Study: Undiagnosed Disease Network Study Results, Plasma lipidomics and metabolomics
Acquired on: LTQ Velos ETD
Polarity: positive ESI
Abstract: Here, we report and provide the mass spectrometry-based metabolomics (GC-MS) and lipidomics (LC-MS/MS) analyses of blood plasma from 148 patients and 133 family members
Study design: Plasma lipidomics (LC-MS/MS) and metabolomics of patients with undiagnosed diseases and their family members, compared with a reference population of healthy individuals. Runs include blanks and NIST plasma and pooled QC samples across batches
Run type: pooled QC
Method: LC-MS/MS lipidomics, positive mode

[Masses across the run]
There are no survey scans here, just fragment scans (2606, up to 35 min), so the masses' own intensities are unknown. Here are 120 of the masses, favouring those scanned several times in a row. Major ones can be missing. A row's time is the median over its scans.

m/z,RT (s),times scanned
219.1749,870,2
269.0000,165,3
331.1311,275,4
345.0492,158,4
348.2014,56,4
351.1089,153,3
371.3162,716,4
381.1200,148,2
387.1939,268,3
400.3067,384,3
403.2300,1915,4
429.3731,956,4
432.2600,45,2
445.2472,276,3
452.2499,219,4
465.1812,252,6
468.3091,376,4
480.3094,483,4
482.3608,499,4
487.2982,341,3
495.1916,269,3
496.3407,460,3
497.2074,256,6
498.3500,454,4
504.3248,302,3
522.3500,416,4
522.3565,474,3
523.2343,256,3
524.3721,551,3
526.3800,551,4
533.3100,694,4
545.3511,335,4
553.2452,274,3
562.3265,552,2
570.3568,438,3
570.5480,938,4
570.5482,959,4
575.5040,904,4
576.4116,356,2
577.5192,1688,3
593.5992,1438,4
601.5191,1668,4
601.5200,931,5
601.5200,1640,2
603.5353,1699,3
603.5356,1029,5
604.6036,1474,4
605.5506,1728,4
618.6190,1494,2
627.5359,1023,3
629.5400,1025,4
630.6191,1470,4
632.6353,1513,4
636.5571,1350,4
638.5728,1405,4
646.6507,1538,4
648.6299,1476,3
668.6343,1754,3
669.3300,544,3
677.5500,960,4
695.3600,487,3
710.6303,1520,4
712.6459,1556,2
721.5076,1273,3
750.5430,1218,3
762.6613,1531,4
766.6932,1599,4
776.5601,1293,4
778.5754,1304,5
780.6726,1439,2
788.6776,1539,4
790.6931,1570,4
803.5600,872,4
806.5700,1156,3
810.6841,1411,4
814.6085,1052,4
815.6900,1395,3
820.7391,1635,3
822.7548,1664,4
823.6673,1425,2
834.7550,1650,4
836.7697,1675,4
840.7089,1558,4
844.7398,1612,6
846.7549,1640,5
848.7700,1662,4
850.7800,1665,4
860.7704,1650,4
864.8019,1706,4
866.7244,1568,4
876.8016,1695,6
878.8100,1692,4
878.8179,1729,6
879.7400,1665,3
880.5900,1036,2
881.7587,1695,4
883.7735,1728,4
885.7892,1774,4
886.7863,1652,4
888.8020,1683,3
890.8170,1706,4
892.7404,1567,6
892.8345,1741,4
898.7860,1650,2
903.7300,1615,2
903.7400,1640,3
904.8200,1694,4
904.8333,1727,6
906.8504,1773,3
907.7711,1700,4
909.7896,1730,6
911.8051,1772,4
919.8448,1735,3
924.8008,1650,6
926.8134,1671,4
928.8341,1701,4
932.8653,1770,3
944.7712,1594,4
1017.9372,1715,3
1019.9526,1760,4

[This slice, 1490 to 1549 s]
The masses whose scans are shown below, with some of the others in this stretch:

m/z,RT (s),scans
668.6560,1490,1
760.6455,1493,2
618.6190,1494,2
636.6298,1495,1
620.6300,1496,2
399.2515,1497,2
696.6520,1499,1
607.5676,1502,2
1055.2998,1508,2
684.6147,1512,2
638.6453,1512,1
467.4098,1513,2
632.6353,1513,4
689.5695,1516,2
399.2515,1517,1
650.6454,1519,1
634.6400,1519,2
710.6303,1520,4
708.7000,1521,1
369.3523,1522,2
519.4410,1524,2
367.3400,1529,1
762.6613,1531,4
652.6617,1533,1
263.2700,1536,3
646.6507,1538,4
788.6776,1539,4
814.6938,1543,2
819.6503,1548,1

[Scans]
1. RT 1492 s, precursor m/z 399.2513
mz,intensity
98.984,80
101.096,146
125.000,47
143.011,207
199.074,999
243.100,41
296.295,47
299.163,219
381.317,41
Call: C18H39O7P, [M+H]+: Tri(butoxyethyl)phosphate or an isomer (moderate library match). CCCCOCCOP(=O)(OCCOCCCC)OCCOCCCC.
Fragment ions: m/z 98.984 H4O4P+; m/z 101.096 C6H13O+; m/z 125.000 C2H6O4P+; m/z 143.011 C2H8O5P+; m/z 199.074 C6H16O5P+; m/z 243.100 C8H20O6P+; m/z 299.163 C12H28O6P+

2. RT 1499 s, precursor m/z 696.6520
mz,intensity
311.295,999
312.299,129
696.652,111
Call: Ion formula probably C43H86NO5+.
Fragment ions: m/z 311.295 C20H39O2+; m/z 696.652 C43H86NO5+ precursor
Possible structures for C43H86NO5 [M]+ (probability): 0.33 2-hydroxyethyl-methyl-bis(2-octadecanoyloxyethyl)azanium, CCCCCCCCCCCCCCCCCC(=O)OCC[N+](C)(CCO)CCOC(=O)CCCCCCCCCCCCCCCCC; 0.67 something else

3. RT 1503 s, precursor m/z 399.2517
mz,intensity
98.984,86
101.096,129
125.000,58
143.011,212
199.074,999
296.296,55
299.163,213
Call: Level 3: C18H39O7P | [M+H]+ | Tri(butoxyethyl)phosphate or isomer | O(CCCC)CCOP(=O)(OCCOCCCC)OCCOCCCC.
Fragment ions: m/z 98.984 H4O4P+; m/z 101.096 C6H13O+; m/z 125.000 C2H6O4P+; m/z 143.011 C2H8O5P+; m/z 199.074 C6H16O5P+; m/z 299.163 C12H28O6P+

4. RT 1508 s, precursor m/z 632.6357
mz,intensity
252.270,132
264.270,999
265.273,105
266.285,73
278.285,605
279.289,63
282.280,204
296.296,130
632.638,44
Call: Cer 42:1;O2, C42H83NO3, [M+H-H2O]+; ceramide by its class-specific fragments. Sum composition; the individual chains are not resolved.
Fragment ions: m/z 252.270 C17H34N+; m/z 264.270 C18H34N+; m/z 266.285 C18H36N+; m/z 278.285 C19H36N+; m/z 282.280 C18H36NO+; m/z 296.296 C19H38NO+; m/z 632.638 C42H82NO2+ precursor

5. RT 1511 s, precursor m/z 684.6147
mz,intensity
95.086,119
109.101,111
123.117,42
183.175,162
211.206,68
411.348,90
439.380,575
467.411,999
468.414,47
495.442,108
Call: Lipid: TG 38:0 (C41H78O6, [M+NH4]+). Only the total of carbons and double bonds is known.
Fragment ions: m/z 95.086 C7H11+; m/z 109.101 C8H13+; m/z 123.117 C9H15+; m/z 183.175 C12H23O+; m/z 211.206 C14H27O+; m/z 411.348 C25H47O4+; m/z 439.380 C27H51O4+; m/z 467.411 C29H55O4+; m/z 495.442 C31H59O4+

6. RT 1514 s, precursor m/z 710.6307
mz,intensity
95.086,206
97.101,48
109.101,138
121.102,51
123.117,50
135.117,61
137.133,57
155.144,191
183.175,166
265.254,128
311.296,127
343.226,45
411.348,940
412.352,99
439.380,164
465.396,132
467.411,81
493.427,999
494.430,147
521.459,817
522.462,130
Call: triacylglycerol; TG 40:1; C43H80O6; [M+NH4]+. Sum composition; the individual chains are not resolved.
Fragment ions: m/z 95.086 C7H11+; m/z 97.101 C7H13+; m/z 109.101 C8H13+; m/z 121.102 C9H13+; m/z 123.117 C9H15+; m/z 135.117 C10H15+; m/z 137.133 C10H17+; m/z 155.144 C10H19O+; m/z 183.175 C12H23O+; m/z 265.254 C18H33O+; m/z 311.296 C20H39O2+; m/z 411.348 C25H47O4+; m/z 439.380 C27H51O4+; m/z 465.396 C29H53O4+; m/z 467.411 C29H55O4+; m/z 493.427 C31H57O4+; m/z 521.459 C33H61O4+

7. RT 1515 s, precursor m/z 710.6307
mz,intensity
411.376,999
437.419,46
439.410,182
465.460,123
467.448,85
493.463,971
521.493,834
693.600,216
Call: Composition C43H84NO6+; not identified further. A better scan would help confirm this.
Fragment ions: m/z 467.448 C30H59O3+; m/z 493.463 C32H61O3+; m/z 521.493 C34H65O3+

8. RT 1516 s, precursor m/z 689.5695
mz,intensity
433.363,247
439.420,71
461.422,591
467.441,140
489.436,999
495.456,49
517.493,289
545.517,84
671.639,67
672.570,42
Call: Comes out with scan 5, and together they fit one molecule, C41H78O6, as [M+NH4]+ there and [M+Na]+ here. So this ion is probably C41H78NaO6+.

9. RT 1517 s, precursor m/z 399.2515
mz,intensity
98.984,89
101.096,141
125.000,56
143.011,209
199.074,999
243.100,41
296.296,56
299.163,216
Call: C18H39O7P, [M+H]+: Tri(butoxyethyl)phosphate or an isomer (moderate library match). CCCCOCCOP(=O)(OCCOCCCC)OCCOCCCC.
Fragment ions: m/z 98.984 H4O4P+; m/z 101.096 C6H13O+; m/z 125.000 C2H6O4P+; m/z 143.011 C2H8O5P+; m/z 199.074 C6H16O5P+; m/z 243.100 C8H20O6P+; m/z 299.163 C12H28O6P+

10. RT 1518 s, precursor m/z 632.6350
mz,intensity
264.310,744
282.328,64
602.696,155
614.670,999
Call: Likely inorganic or metal-containing ion.

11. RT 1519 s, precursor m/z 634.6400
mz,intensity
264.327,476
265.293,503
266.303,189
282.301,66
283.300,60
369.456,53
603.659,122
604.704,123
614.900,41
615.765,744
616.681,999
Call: Ion formula probably C42H82NO2+. What was isolated is the M+2 isotope of that ion.

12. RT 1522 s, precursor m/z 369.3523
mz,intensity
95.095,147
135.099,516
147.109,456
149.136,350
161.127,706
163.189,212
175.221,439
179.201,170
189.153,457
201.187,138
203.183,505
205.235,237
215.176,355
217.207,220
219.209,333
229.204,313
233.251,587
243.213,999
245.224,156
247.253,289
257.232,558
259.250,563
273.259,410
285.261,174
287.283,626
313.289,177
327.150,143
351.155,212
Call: Composition C27H45+; not identified further. A better scan would help confirm this.

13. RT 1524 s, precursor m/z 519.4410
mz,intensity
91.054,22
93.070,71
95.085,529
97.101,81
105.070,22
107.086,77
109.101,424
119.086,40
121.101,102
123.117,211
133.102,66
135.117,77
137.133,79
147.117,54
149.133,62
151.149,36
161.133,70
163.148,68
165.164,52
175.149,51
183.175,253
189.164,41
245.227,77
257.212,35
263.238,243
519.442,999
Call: Composition C33H59O4+; not identified further.
Fragment ions: m/z 91.054 C7H7+; m/z 93.070 C7H9+; m/z 95.085 C7H11+; m/z 97.101 C7H13+; m/z 105.070 C8H9+; m/z 107.086 C8H11+; m/z 109.101 C8H13+; m/z 119.086 C9H11+; m/z 121.101 C9H13+; m/z 123.117 C9H15+; m/z 133.102 C10H13+; m/z 135.117 C10H15+; m/z 137.133 C10H17+; m/z 147.117 C11H15+; m/z 149.133 C11H17+; m/z 151.149 C11H19+; m/z 161.133 C12H17+; m/z 163.148 C12H19+; m/z 165.164 C12H21+; m/z 175.149 C13H19+; m/z 183.175 C12H23O+; m/z 189.164 C14H21+; m/z 245.227 C18H29+; m/z 257.212 C15H29O3+; m/z 263.238 C18H31O+; m/z 519.442 C33H59O4+ precursor

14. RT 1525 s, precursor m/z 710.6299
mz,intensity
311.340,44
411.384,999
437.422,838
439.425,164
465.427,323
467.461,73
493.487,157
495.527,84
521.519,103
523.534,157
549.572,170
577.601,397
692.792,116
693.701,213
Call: Composition C43H84NO6+; not identified further. A better scan would help confirm this.
Fragment ions: m/z 411.384 C26H51O3+

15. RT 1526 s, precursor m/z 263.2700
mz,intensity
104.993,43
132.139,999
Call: Ion formula probably C14H35N2O2+.
Fragment ions: m/z 132.139 C7H18NO+

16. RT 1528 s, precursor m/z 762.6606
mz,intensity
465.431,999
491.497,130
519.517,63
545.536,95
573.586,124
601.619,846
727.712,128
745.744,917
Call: Composition C47H88NO6+; not identified further. A better scan would help confirm this.
Fragment ions: m/z 465.431 C30H57O3+; m/z 519.517 C35H67O2+

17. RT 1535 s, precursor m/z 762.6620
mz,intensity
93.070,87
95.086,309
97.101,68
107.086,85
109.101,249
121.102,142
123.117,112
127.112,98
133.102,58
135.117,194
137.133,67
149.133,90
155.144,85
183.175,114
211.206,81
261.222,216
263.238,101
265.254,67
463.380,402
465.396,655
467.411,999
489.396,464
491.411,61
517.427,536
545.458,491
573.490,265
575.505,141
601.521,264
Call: Lipid: TG 44:3 (C47H84O6, [M+NH4]+). Only the total of carbons and double bonds is known.
Fragment ions: m/z 93.070 C7H9+; m/z 95.086 C7H11+; m/z 97.101 C7H13+; m/z 107.086 C8H11+; m/z 109.101 C8H13+; m/z 121.102 C9H13+; m/z 123.117 C9H15+; m/z 127.112 C8H15O+; m/z 133.102 C10H13+; m/z 135.117 C10H15+; m/z 137.133 C10H17+; m/z 149.133 C11H17+; m/z 155.144 C10H19O+; m/z 183.175 C12H23O+; m/z 211.206 C14H27O+; m/z 261.222 C18H29O+; m/z 263.238 C18H31O+; m/z 265.254 C18H33O+; m/z 463.380 C29H51O4+; m/z 465.396 C29H53O4+; m/z 467.411 C29H55O4+; m/z 489.396 C31H53O4+; m/z 491.411 C31H55O4+; m/z 517.427 C33H57O4+; m/z 545.458 C35H61O4+; m/z 573.490 C37H65O4+; m/z 575.505 C37H67O4+; m/z 601.521 C39H69O4+

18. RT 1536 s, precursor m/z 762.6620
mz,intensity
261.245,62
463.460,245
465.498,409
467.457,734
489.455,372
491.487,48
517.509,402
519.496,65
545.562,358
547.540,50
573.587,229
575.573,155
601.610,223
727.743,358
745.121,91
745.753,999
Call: Ion formula probably C47H88NO6+. A better scan would help confirm this.

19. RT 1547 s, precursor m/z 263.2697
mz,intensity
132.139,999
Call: Ion formula probably C14H35N2O2+.
Fragment ions: m/z 132.139 C7H18NO+

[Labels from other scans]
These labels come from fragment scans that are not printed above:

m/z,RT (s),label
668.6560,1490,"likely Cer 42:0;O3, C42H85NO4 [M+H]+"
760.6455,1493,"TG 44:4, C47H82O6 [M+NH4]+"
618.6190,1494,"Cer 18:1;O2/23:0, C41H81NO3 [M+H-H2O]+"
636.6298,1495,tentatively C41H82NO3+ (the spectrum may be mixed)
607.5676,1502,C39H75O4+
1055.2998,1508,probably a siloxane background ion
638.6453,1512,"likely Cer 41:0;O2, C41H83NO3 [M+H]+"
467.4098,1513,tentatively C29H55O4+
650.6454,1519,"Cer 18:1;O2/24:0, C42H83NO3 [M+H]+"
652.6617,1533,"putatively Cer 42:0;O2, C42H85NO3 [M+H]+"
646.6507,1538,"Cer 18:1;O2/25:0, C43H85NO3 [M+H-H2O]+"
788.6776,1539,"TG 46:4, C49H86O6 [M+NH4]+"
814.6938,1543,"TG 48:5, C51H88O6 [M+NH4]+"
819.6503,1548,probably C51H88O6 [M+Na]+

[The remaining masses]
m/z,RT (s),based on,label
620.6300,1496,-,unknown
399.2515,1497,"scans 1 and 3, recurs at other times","tentatively Tri(butoxyethyl)phosphate or an isomer, C18H39O7P [M+H]+, usually a lab contaminant (perhaps background, or a peak's tail)"
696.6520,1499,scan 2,tentatively C43H86NO5+
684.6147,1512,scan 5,"TG 38:0, C41H78O6 [M+NH4]+"
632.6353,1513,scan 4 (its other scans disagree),"Cer 42:1;O2, C42H83NO3 [M+H-H2O]+"
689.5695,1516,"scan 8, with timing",probably [M+Na]+ of the molecule that gives 684.6147 (TG 38:0)
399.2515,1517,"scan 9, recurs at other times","tentatively Tri(butoxyethyl)phosphate or an isomer, C18H39O7P [M+H]+, usually a lab contaminant (perhaps background, or a peak's tail)"
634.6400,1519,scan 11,perhaps an isotope peak of C42H82NO2+
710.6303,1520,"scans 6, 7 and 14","TG 40:1, C43H80O6 [M+NH4]+"
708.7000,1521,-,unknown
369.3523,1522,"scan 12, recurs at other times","probably C27H45+ (perhaps background, or a peak's tail)"
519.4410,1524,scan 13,C33H59O4+
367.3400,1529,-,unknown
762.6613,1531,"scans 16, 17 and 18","TG 44:3, C47H84O6 [M+NH4]+"
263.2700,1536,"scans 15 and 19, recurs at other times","tentatively C14H35N2O2+ (perhaps background, or a peak's tail)"

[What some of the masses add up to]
- At 1512 s, 2 masses probably come from one molecule, TG 38:0 (C41H78O6): 684.6147 [M+NH4]+ and 689.5695 [M+Na]+.